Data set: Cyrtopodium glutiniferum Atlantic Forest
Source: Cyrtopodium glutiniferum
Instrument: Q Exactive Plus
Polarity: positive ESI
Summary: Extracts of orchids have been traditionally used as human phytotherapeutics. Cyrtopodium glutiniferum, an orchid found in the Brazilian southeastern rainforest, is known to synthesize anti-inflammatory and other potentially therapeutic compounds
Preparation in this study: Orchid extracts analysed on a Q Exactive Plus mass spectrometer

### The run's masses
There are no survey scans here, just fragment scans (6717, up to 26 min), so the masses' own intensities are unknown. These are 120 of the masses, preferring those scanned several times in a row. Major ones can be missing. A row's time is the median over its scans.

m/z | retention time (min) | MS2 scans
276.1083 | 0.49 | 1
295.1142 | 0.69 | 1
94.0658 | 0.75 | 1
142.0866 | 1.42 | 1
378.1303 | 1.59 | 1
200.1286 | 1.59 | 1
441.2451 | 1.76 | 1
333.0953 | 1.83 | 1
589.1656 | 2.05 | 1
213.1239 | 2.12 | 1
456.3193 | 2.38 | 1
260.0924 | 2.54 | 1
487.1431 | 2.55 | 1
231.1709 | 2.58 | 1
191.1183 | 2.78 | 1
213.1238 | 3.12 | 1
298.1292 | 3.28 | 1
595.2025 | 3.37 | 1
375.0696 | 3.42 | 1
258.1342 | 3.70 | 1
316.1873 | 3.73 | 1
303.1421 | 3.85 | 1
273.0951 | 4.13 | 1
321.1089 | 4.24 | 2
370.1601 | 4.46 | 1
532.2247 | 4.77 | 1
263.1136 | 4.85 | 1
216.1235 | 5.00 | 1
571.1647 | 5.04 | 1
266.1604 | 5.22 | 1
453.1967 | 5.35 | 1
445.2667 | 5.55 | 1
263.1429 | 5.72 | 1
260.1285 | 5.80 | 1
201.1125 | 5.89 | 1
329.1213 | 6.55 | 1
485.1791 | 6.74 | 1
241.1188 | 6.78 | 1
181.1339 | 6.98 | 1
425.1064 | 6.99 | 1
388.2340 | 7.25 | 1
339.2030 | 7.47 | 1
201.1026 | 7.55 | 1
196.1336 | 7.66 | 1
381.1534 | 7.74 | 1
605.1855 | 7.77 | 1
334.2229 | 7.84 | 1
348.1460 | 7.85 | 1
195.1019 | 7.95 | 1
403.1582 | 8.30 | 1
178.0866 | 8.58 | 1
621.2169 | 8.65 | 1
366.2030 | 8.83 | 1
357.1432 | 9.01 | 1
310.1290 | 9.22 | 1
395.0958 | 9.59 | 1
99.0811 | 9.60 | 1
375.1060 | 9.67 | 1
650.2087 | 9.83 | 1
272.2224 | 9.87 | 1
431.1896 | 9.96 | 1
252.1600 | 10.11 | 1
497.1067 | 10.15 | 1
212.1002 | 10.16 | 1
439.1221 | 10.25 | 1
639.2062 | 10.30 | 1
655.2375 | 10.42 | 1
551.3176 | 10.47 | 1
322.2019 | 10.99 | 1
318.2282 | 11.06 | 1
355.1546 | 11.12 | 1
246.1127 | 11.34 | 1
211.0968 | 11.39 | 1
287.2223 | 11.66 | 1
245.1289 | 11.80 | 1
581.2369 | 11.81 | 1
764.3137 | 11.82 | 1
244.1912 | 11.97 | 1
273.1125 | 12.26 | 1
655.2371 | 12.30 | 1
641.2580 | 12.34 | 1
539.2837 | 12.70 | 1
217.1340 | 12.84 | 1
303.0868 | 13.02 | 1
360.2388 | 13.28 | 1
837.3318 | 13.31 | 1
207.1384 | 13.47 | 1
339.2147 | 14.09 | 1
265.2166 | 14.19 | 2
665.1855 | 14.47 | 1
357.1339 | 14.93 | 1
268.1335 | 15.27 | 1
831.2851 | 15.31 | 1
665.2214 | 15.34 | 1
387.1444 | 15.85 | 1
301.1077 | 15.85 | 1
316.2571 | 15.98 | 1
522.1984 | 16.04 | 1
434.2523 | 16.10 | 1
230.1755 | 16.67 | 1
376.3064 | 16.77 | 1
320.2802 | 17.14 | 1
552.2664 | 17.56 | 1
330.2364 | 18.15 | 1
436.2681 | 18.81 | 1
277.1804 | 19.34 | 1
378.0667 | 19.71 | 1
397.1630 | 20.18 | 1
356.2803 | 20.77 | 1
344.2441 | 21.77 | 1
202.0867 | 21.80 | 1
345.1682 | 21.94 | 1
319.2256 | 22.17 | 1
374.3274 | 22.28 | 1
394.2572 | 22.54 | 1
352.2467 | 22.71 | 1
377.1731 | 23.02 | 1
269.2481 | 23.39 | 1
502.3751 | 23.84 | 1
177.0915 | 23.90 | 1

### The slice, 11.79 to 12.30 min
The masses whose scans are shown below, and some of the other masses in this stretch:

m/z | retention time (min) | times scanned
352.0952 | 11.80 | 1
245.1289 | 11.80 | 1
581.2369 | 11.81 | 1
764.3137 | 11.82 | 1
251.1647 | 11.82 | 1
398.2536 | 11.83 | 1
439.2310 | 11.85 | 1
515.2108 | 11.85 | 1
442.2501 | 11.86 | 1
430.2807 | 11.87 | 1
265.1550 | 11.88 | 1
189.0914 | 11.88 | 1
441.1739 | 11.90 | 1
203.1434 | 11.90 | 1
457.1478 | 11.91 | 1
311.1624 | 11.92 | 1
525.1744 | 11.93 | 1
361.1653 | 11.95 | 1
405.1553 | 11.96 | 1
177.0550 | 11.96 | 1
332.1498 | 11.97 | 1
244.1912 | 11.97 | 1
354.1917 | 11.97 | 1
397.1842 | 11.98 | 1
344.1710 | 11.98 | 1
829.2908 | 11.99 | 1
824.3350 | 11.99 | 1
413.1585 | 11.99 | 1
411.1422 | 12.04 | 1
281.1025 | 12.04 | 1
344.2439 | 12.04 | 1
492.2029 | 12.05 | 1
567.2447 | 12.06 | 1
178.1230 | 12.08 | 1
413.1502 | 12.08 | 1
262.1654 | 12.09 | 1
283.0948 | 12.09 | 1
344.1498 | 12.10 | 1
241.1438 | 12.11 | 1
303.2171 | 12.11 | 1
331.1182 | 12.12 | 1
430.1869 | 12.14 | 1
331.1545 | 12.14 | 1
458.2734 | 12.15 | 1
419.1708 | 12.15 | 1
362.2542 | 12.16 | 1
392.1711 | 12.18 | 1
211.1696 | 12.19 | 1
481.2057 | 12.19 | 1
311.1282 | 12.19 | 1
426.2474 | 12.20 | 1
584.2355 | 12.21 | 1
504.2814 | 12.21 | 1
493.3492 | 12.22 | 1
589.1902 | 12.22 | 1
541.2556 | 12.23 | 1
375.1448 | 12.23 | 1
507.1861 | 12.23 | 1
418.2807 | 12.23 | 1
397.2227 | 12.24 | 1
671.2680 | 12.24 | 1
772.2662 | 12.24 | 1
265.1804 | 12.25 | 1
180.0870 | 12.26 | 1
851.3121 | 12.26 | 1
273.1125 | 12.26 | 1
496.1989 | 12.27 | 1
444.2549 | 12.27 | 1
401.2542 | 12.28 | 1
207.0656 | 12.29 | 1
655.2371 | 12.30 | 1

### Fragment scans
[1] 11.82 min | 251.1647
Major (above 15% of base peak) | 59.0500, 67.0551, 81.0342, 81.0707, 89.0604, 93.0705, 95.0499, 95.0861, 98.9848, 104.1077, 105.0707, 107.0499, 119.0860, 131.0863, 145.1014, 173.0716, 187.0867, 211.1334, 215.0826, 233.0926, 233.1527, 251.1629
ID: C15H23O3+; most likely C15H22O3 as [M+H]+. No structure assigned. (p = 0.96).
Fragment ions:
251.1629: C15H23O3+ (precursor)
211.1334: C12H19O3+ loss of C3H4
145.1014: C11H13+
131.0863: C10H11+
119.0860: C9H11+
107.0499: C7H7O+
105.0707: C8H9+
95.0861: C7H11+
95.0499: C6H7O+
93.0705: C7H9+
81.0707: C6H9+
81.0342: C5H5O+
67.0551: C5H7+
59.0500: C3H7O+

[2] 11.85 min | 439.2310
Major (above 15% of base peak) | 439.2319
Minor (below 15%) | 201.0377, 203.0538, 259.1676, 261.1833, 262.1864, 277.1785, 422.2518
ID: C21H36NaO8+; most likely C21H36O8 as [M+Na]+. No structure assigned. (p = 0.98).
Fragment ions:
439.2319: C21H36NaO8+ (precursor)
277.1785: C15H26NaO3+
261.1833: C15H26NaO2+
259.1676: C15H24NaO2+
203.0538: C6H12NaO6+
201.0377: C6H10NaO6+

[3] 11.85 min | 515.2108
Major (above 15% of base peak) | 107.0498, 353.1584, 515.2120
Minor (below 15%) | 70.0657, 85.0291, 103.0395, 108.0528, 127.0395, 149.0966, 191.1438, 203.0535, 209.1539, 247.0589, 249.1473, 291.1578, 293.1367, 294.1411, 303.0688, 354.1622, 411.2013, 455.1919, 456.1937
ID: C22H36NaO12+; most likely C22H36O12 as [M+Na]+. No structure assigned. (p = 0.99).
Fragment ions:
515.2120: C22H36NaO12+ (precursor)
455.1919: C20H32NaO10+ loss of C2H4O2
411.2013: C19H32NaO8+
353.1584: C16H26NaO7+
293.1367: C14H22NaO5+
291.1578: C15H24NaO4+
249.1473: C13H22NaO3+
247.0589: C11H12NaO5+
209.1539: C13H21O2+
203.0535: C6H12NaO6+
149.0966: C10H13O+
127.0395: C6H7O3+
107.0498: C7H7O+
103.0395: C4H7O3+

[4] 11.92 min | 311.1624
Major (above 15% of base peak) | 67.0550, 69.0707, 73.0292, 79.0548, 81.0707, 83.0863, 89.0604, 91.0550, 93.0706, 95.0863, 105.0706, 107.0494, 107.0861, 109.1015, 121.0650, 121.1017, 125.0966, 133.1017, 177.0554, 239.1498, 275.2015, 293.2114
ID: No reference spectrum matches. No formula scored well. Small ions: 133.1017 C10H13+, 125.0966 C8H13O+, 121.1017 C9H13+, 121.0650 C8H9O+, 109.1015 C8H13+, 107.0861 C8H11+, 107.0494 C7H7O+, 105.0706 C8H9+, 95.0863 C7H11+, 93.0706 C7H9+, 91.0550 C7H7+, 89.0604 C4H9O2+, 83.0863 C6H11+, 81.0707 C6H9+, 79.0548 C6H7+, 73.0292 C3H5O2+, 69.0707 C5H9+, 67.0550 C5H7+. Commonly read as 91.0550 (benzyl or tropylium), 89.0604 (polyethylene glycol unit), though other structures fit.

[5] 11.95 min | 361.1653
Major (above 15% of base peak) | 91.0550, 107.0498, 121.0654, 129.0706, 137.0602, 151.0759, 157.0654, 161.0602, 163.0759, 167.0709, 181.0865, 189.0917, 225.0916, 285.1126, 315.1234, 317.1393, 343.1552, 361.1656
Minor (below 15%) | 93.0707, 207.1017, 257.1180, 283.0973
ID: Composition C20H25O6+; not identified further. (p = 1.00).
Fragment ions:
361.1656: C20H25O6+ (precursor)
343.1552: C20H23O5+ loss of H2O
317.1393: C18H21O5+ loss of C2H4O
283.0973: C17H15O4+
257.1180: C16H17O3+
225.0916: C15H13O2+
189.0917: C12H13O2+
181.0865: C10H13O3+
167.0709: C9H11O3+
163.0759: C10H11O2+
161.0602: C10H9O2+
157.0654: C11H9O+
151.0759: C9H11O2+
137.0602: C8H9O2+
129.0706: C10H9+
121.0654: C8H9O+
107.0498: C7H7O+
93.0707: C7H9+
91.0550: C7H7+

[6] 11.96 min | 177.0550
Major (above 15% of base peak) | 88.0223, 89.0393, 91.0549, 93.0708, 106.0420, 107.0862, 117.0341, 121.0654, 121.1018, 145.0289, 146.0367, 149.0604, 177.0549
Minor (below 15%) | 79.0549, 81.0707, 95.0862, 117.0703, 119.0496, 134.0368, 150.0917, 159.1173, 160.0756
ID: Composition C10H9O3+; not identified further. (p = 1.00).
Fragment ions:
177.0549: C10H9O3+ (precursor)
149.0604: C9H9O2+ loss of CO
146.0367: C9H6O2+•
145.0289: C9H5O2+ loss of CH4O
121.0654: C8H9O+ loss of C2O2
119.0496: C8H7O+ loss of C2H2O2
117.0341: C8H5O+ loss of C2H4O2
106.0420: C7H6O+•
93.0708: C7H9+ loss of C3O3
91.0549: C7H7+ loss of C3H2O3
89.0393: C7H5+ loss of C3H4O3
79.0549: C6H7+ loss of C4H2O3

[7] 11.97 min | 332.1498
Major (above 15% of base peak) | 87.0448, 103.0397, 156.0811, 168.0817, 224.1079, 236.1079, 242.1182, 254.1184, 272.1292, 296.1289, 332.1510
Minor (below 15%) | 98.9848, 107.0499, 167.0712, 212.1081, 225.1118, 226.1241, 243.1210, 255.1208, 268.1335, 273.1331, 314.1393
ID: C18H22NO5+; most likely C18H21NO5 as [M+H]+. No structure assigned. (p = 0.90).
Fragment ions:
332.1510: C18H22NO5+ (precursor)
296.1289: C18H18NO3+ loss of 2 H2O
272.1292: C16H18NO3+ loss of C2H4O2
254.1184: C16H16NO2+ loss of C2H6O3
242.1182: C15H16NO2+ loss of C3H6O3
236.1079: C16H14NO+
226.1241: C15H16NO+
224.1079: C15H14NO+
212.1081: C14H14NO+
168.0817: C12H10N+
167.0712: C9H11O3+
156.0811: C11H10N+
107.0499: C7H7O+
103.0397: C4H7O3+
87.0448: C4H7O2+

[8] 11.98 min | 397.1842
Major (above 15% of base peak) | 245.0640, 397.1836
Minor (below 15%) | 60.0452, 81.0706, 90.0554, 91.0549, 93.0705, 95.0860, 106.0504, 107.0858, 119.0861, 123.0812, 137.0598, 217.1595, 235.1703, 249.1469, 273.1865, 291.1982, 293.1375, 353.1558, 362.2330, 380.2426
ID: C18H30NaO8+; most likely C18H30O8 as [M+Na]+. No structure assigned. (p = 0.92).
Fragment ions:
397.1836: C18H30NaO8+ (precursor)
293.1375: C14H22NaO5+
249.1469: C13H22NaO3+
245.0640: C8H14NaO7+
235.1703: C15H23O2+
217.1595: C15H21O+
137.0598: C8H9O2+
123.0812: C8H11O+
119.0861: C9H11+
107.0858: C8H11+
95.0860: C7H11+
93.0705: C7H9+
91.0549: C7H7+
81.0706: C6H9+

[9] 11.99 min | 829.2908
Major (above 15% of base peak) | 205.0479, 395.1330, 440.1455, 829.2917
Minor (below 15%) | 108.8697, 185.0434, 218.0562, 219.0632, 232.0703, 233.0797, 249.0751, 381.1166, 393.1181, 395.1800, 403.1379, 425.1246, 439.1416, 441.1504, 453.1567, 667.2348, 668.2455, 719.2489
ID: C39H50NaO18+; most likely C39H50O18 as [M+Na]+. No structure assigned. (p = 0.97).
Fragment ions:
829.2917: C39H50NaO18+ (precursor)
453.1567: C25H25O8+
440.1455: C22H25NaO8+•
439.1416: C24H23O8+
425.1246: C23H21O8+
403.1379: C19H24NaO8+
395.1330: C17H24NaO9+
393.1181: C17H22NaO9+
249.0751: C11H14NaO5+
233.0797: C11H14NaO4+
219.0632: C10H12NaO4+
218.0562: C10H11NaO4+•
205.0479: C9H10NaO4+
185.0434: C6H10NaO5+
Possible structures for C39H50O18 [M+Na]+ (probability):
COc1cc(C2OCC3C(c4cc(OC)c(OC(CO)C(O)c5cc(OC)c(OC6OC(CO)C(O)C(O)C6O)c(OC)c5)c(OC)c4)OCC23)cc(OC)c1O 19%
COc1cc(C2OCC3C(c4cc(OC)c(OC(CO)C(O)c5ccc(OC)c(OC6OC(CO)C(O)C(O)C6O)c5OC)c(OC)c4)OCC23)cc(OC)c1O (in silico) 7%
not listed 74%

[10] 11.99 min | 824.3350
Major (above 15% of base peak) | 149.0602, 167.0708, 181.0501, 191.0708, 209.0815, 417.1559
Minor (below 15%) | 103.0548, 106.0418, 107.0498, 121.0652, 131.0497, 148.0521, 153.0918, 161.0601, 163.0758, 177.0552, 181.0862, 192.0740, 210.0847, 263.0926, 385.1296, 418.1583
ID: Elutes with scan 9, and the two masses fit one molecule, C39H50O18, as [M+Na]+ there and [M+NH4]+ here. That would make the ion C39H54NO18+.
Fragment ions:
417.1559: C22H25O8+
263.0926: C14H15O5+
209.0815: C11H13O4+
191.0708: C11H11O3+
181.0862: C10H13O3+
181.0501: C9H9O4+
177.0552: C10H9O3+
167.0708: C9H11O3+
163.0758: C10H11O2+
161.0601: C10H9O2+
153.0918: C9H13O2+
149.0602: C9H9O2+
131.0497: C9H7O+
121.0652: C8H9O+
107.0498: C7H7O+
103.0548: C8H7+

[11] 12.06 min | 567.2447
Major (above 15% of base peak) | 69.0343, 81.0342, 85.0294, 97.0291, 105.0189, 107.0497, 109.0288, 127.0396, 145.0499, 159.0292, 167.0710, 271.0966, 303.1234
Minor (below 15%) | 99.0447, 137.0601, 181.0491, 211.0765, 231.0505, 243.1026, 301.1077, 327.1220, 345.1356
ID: C28H39O12+; most likely C28H38O12 as [M+H]+. No structure assigned. (p = 0.90).
Fragment ions:
345.1356: C19H21O6+
243.1026: C15H15O3+
231.0505: C9H11O7+
211.0765: C14H11O2+
167.0710: C9H11O3+
159.0292: C6H7O5+
145.0499: C6H9O4+
137.0601: C8H9O2+
127.0396: C6H7O3+
109.0288: C6H5O2+
107.0497: C7H7O+
105.0189: C3H5O4+
99.0447: C5H7O2+
97.0291: C5H5O2+
85.0294: C4H5O2+
81.0342: C5H5O+
69.0343: C4H5O+

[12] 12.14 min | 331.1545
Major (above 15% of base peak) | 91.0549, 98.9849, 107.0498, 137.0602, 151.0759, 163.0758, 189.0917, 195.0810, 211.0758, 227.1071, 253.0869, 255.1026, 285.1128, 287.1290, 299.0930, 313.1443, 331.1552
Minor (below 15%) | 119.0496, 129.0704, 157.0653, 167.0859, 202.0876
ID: Composition C19H23O5+; not identified further. (p = 1.00).
Fragment ions:
331.1552: C19H23O5+ (precursor)
313.1443: C19H21O4+ loss of H2O
287.1290: C17H19O4+ loss of C2H4O
285.1128: C17H17O4+ loss of C2H6O
255.1026: C16H15O3+ loss of C3H8O2
253.0869: C16H13O3+
227.1071: C15H15O2+
211.0758: C14H11O2+
195.0810: C14H11O+
189.0917: C12H13O2+
167.0859: C13H11+
163.0758: C10H11O2+
157.0653: C11H9O+
151.0759: C9H11O2+
137.0602: C8H9O2+
129.0704: C10H9+
119.0496: C8H7O+
107.0498: C7H7O+
91.0549: C7H7+

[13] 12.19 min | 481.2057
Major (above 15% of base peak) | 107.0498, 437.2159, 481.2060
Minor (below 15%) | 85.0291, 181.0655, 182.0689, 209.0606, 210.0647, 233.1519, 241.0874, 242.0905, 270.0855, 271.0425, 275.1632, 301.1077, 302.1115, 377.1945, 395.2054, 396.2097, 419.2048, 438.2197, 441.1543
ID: C22H34NaO10+; most likely C22H34O10 as [M+Na]+. No structure assigned. (p = 0.96).
Fragment ions:
481.2060: C22H34NaO10+ (precursor)
437.2159: C21H34NaO8+ loss of CO2
395.2054: C19H32NaO7+ loss of C3H2O3
275.1632: C15H24NaO3+
241.0874: C15H13O3+
233.1519: C13H22NaO2+
209.0606: C14H9O2+
181.0655: C13H9O+
107.0498: C7H7O+
85.0291: C4H5O2+
Possible structures for C22H34O10 [M+Na]+ (probability):
CC1=CC(=O)CC(C)(C)C1CCC(C)OC1OC(COC(=O)CC(=O)O)C(O)C(O)C1O 31%
not listed 69%

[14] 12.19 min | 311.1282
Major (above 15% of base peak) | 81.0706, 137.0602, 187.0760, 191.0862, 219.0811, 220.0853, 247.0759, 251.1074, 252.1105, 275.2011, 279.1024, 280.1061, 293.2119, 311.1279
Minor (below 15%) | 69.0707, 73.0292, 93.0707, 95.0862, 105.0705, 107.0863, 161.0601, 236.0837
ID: Composition C19H19O4+; not identified further. (p = 1.00).
Fragment ions:
311.1279: C19H19O4+ (precursor)
279.1024: C18H15O3+ loss of CH4O
251.1074: C17H15O2+ loss of C2H4O2
247.0759: C17H11O2+
236.0837: C16H12O2+•
219.0811: C16H11O+ loss of C3H8O3
191.0862: C15H11+
187.0760: C12H11O2+
161.0601: C10H9O2+
137.0602: C8H9O2+
107.0863: C8H11+
105.0705: C8H9+
95.0862: C7H11+
93.0707: C7H9+
81.0706: C6H9+
73.0292: C3H5O2+
69.0707: C5H9+

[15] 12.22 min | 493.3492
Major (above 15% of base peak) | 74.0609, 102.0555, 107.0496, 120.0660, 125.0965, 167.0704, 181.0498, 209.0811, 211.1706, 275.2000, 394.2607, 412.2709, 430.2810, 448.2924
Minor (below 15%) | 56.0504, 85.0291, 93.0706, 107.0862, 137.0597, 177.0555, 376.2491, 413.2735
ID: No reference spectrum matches. Tentative formulas, best first: C24H49N2O8+ 0.27. Precursor loses C2H7N to 448.2924. Small ions: 125.0965 C8H13O+, 120.0660 C4H10NO3+, 107.0862 C8H11+, 107.0496 C7H7O+, 102.0555 C4H8NO2+, 93.0706 C7H9+, 85.0291 C4H5O2+, 74.0609 C3H8NO+.

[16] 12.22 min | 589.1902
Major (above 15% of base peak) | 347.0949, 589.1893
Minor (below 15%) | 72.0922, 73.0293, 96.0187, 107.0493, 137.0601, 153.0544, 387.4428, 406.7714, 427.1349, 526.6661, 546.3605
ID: Composition C27H34NaO13+; not identified further. Another ion of the same compound would help confirm this.

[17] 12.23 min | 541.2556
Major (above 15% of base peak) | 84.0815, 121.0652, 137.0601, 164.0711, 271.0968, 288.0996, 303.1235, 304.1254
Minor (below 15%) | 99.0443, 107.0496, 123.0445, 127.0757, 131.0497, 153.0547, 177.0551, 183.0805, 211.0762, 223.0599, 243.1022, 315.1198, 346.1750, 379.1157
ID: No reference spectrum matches. No formula scored well. Small ions: 121.0652 C8H9O+, 107.0496 C7H7O+, 84.0815 C5H10N+. Commonly read as 84.0815 (lysine or pipecolate immonium), though other structures fit.

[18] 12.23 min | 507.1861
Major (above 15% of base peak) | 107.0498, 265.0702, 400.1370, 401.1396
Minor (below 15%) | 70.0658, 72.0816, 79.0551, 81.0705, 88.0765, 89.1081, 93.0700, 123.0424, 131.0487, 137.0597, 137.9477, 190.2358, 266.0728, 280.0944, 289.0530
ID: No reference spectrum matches. Tentative formulas, best first: C24H28N4NaO7+ 0.10. Small ions: 107.0498 C7H7O+, 89.1081 C4H13N2+, 88.0765 C4H10NO+, 81.0705 C6H9+, 72.0816 C4H10N+, 70.0658 C4H8N+.

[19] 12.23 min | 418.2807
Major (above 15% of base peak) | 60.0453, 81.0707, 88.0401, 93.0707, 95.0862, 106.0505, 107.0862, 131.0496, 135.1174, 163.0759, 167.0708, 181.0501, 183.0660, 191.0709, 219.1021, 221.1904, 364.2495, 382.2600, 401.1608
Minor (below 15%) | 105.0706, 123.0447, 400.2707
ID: C21H40NO7+; most likely C21H39NO7 as [M+H]+. No structure assigned. (p = 0.94).
Fragment ions:
400.2707: C21H38NO6+ loss of H2O
382.2600: C21H36NO5+ loss of 2 H2O
364.2495: C21H34NO4+ loss of 3 H2O
221.1904: C15H25O+
219.1021: C13H15O3+
191.0709: C11H11O3+
183.0660: C9H11O4+
181.0501: C9H9O4+
167.0708: C9H11O3+
163.0759: C10H11O2+
135.1174: C10H15+
131.0496: C9H7O+
123.0447: C7H7O2+
107.0862: C8H11+
106.0505: C3H8NO3+
105.0706: C8H9+
95.0862: C7H11+
93.0707: C7H9+
88.0401: C3H6NO2+
81.0707: C6H9+
60.0453: C2H6NO+

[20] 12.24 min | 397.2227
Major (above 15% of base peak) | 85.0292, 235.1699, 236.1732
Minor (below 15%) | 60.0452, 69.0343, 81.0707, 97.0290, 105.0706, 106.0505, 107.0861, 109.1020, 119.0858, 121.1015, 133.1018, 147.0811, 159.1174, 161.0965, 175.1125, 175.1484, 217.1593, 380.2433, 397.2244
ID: C21H33O7+; most likely C21H32O7 as [M+H]+. No structure assigned. (p = 0.96). Class: Prenol lipids.
Fragment ions:
397.2244: C21H33O7+ (precursor)
235.1699: C15H23O2+
217.1593: C15H21O+
175.1484: C13H19+
175.1125: C12H15O+
161.0965: C11H13O+
159.1174: C12H15+
147.0811: C10H11O+
133.1018: C10H13+
121.1015: C9H13+
119.0858: C9H11+
109.1020: C8H13+
107.0861: C8H11+
105.0706: C8H9+
97.0290: C5H5O2+
85.0292: C4H5O2+
81.0707: C6H9+
69.0343: C4H5O+

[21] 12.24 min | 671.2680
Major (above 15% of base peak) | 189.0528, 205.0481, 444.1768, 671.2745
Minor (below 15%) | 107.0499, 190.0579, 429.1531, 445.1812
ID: C33H44NaO13+; most likely C33H44O13 as [M+Na]+. No structure assigned. (p = 0.93).
Fragment ions:
671.2745: C33H44NaO13+ (precursor)
444.1768: C22H29NaO8+•
205.0481: C9H10NaO4+
189.0528: C9H10NaO3+
107.0499: C7H7O+

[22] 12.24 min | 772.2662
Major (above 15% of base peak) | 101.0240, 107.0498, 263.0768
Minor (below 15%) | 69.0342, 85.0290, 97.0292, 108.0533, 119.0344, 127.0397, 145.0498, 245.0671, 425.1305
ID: C34H46NO19+; most likely C34H42O19 as [M+NH4]+. No structure assigned. (p = 0.87).
Fragment ions:
425.1305: C16H25O13+
263.0768: C10H15O8+
245.0671: C10H13O7+
145.0498: C6H9O4+
127.0397: C6H7O3+
119.0344: C4H7O4+
107.0498: C7H7O+
101.0240: C4H5O3+
97.0292: C5H5O2+
85.0290: C4H5O2+

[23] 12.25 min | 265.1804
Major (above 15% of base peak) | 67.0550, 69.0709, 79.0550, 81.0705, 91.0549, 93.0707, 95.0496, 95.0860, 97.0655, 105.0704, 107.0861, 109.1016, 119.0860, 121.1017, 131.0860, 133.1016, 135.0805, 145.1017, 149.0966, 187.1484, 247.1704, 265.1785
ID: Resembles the [M+H-H2O]+ spectrum of FA 18:3;O2 (m/z 293.2111); the precursor differs by -C2H4. That gives C16H25O3+. The scaffold is a hypothesis.
Fragment ions:
265.1785: C16H25O3+ (precursor)
247.1704: C16H23O2+ loss of H2O
149.0966: C10H13O+
145.1017: C11H13+
135.0805: C9H11O+
133.1016: C10H13+
131.0860: C10H11+
121.1017: C9H13+
119.0860: C9H11+
109.1016: C8H13+
107.0861: C8H11+
105.0704: C8H9+
97.0655: C6H9O+
95.0860: C7H11+
95.0496: C6H7O+
93.0707: C7H9+
91.0549: C7H7+
81.0705: C6H9+
79.0550: C6H7+
69.0709: C5H9+
67.0550: C5H7+

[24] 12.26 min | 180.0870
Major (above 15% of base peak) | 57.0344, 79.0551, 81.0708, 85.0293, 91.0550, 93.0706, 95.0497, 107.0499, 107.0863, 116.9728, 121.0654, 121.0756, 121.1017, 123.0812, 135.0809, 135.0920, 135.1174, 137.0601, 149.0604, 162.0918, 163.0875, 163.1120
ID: Composition C6H14NO5+; not identified further. Another ion of the same compound would help confirm this. Some main peaks are unassigned, so the spectrum may be mixed.

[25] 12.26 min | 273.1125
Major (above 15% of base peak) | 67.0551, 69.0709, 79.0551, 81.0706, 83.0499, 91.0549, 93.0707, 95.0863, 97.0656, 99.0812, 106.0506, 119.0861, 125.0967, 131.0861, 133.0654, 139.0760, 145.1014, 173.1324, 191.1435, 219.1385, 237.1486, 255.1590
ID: Best ion formula, uncertain: C16H17O4+. (p = 0.71).
Fragment ions:
145.1014: C11H13+
139.0760: C8H11O2+
133.0654: C9H9O+
131.0861: C10H11+
125.0967: C8H13O+
119.0861: C9H11+
99.0812: C6H11O+
97.0656: C6H9O+
95.0863: C7H11+
93.0707: C7H9+
91.0549: C7H7+
83.0499: C5H7O+
81.0706: C6H9+
79.0551: C6H7+
69.0709: C5H9+
67.0551: C5H7+

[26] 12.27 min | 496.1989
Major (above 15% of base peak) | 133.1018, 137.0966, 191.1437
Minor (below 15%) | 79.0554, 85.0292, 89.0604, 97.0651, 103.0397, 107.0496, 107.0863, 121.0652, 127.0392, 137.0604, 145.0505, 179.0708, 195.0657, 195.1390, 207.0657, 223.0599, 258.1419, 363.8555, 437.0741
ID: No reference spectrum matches. No formula scored well. Small ions: 145.0505 C6H9O4+, 137.0966 C9H13O+, 137.0604 C8H9O2+, 133.1018 C10H13+, 127.0392 C6H7O3+, 121.0652 C8H9O+, 107.0863 C8H11+, 107.0496 C7H7O+, 103.0397 C4H7O3+, 97.0651 C6H9O+, 89.0604 C4H9O2+, 85.0292 C4H5O2+.

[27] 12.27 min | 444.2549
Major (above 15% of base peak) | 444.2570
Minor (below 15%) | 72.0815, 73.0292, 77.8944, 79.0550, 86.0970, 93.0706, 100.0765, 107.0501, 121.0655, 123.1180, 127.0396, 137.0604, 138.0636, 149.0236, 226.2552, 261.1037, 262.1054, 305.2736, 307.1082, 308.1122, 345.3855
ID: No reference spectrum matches. No formula scored well. Small ions: 137.0604 C8H9O2+, 127.0396 C6H7O3+, 123.1180 C9H15+, 121.0655 C8H9O+, 107.0501 C7H7O+, 100.0765 C5H10NO+, 93.0706 C7H9+, 86.0970 C5H12N+, 79.0550 C6H7+, 73.0292 C3H5O2+, 72.0815 C4H10N+. Commonly read as 86.0970 (leucine or isoleucine immonium), though other structures fit.

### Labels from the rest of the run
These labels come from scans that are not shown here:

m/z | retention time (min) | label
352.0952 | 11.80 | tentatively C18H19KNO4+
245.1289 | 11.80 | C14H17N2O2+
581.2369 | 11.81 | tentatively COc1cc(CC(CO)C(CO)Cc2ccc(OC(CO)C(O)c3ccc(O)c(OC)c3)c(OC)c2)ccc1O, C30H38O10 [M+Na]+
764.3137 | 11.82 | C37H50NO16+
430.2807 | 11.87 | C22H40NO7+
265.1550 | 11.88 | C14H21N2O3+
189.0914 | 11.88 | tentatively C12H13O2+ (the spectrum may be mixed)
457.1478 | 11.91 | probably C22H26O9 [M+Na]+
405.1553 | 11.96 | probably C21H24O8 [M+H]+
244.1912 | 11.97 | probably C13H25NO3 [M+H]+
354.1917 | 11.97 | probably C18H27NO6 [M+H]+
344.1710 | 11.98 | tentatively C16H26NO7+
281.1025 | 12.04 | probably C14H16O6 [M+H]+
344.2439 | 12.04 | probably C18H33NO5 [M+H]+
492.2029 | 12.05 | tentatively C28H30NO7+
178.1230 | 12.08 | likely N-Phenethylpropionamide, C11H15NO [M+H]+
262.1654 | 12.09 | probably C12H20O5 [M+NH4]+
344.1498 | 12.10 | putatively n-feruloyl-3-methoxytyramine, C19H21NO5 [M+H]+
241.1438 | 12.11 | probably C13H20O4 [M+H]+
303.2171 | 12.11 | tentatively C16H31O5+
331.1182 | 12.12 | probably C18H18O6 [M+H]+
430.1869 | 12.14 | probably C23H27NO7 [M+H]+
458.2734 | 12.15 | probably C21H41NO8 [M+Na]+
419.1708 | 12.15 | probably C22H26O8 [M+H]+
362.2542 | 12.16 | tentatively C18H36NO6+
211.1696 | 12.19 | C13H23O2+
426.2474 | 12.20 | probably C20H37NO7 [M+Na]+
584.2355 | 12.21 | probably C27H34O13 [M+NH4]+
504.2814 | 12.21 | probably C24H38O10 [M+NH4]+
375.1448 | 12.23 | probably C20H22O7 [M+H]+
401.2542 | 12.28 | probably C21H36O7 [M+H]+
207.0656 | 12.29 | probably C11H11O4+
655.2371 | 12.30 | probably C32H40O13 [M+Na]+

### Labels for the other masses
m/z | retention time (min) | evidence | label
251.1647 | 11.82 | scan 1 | probably C15H22O3 [M+H]+
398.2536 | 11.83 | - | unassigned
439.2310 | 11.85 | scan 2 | probably C21H36O8 [M+Na]+
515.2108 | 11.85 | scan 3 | probably C22H36O12 [M+Na]+
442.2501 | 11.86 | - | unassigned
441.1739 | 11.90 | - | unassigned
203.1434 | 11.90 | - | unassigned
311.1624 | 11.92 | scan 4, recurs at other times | unassigned (perhaps background, or a peak's tail)
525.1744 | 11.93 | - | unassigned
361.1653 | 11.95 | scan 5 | C20H25O6+
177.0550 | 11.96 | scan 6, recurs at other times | C10H9O3+ (perhaps background, or a peak's tail)
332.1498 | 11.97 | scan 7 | probably C18H21NO5 [M+H]+
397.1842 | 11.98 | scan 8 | probably C18H30O8 [M+Na]+
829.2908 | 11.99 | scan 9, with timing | probably [M+Na]+ of the molecule that gives 824.3350 (C39H50O18)
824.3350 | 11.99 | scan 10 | probably C39H50O18 [M+NH4]+
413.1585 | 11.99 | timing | probably [M+K]+ of the molecule that gives 397.1842 (C18H30O8)
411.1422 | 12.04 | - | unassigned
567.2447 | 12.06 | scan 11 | probably C28H38O12 [M+H]+
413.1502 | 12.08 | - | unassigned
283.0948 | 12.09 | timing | probably [M+K]+ of the molecule that gives 262.1654 (C12H20O5)
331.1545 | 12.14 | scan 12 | C19H23O5+
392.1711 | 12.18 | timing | probably [M+NH4]+ of the molecule that gives 375.1448 (C20H22O7)
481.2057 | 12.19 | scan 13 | probably C22H34O10 [M+Na]+
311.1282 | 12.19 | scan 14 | C19H19O4+
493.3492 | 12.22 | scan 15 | unassigned
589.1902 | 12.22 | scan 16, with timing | probably [M+Na]+ of the molecule that gives 584.2355 (C27H34O13)
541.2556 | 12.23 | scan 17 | unassigned
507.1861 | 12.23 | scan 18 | unassigned
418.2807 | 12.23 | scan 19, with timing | probably [M+NH4]+ of the molecule that gives 401.2542 (C21H36O7)
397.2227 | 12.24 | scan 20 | probably C21H32O7 [M+H]+
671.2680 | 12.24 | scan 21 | probably C33H44O13 [M+Na]+
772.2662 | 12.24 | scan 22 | probably C34H42O19 [M+NH4]+
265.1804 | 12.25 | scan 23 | C16H25O3+
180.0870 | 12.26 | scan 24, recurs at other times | probably C6H14NO5+ (the spectrum may be mixed) (perhaps background, or a peak's tail)
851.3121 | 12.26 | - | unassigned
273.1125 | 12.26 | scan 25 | tentatively C16H17O4+
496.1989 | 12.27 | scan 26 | unassigned
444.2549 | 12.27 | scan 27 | unassigned

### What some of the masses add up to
- At 11.98 min, 2 masses probably come from one molecule, C18H30O8: 397.1842 [M+Na]+ and 413.1585 [M+K]+.
- At 11.99 min, 2 masses probably come from one molecule, C39H50O18: 824.3350 [M+NH4]+ and 829.2908 [M+Na]+.
- At 12.09 min, 2 masses probably come from one molecule, C12H20O5: 262.1654 [M+NH4]+ and 283.0948 [M+K]+.
- At 12.21 min, 2 masses probably come from one molecule, C27H34O13: 584.2355 [M+NH4]+ and 589.1902 [M+Na]+.
- At 12.23 min, 2 masses probably come from one molecule, C20H22O7: 375.1448 [M+H]+ and 392.1711 [M+NH4]+.
- At 12.28 min, 2 masses probably come from one molecule, C21H36O7: 401.2542 [M+H]+ and 418.2807 [M+NH4]+.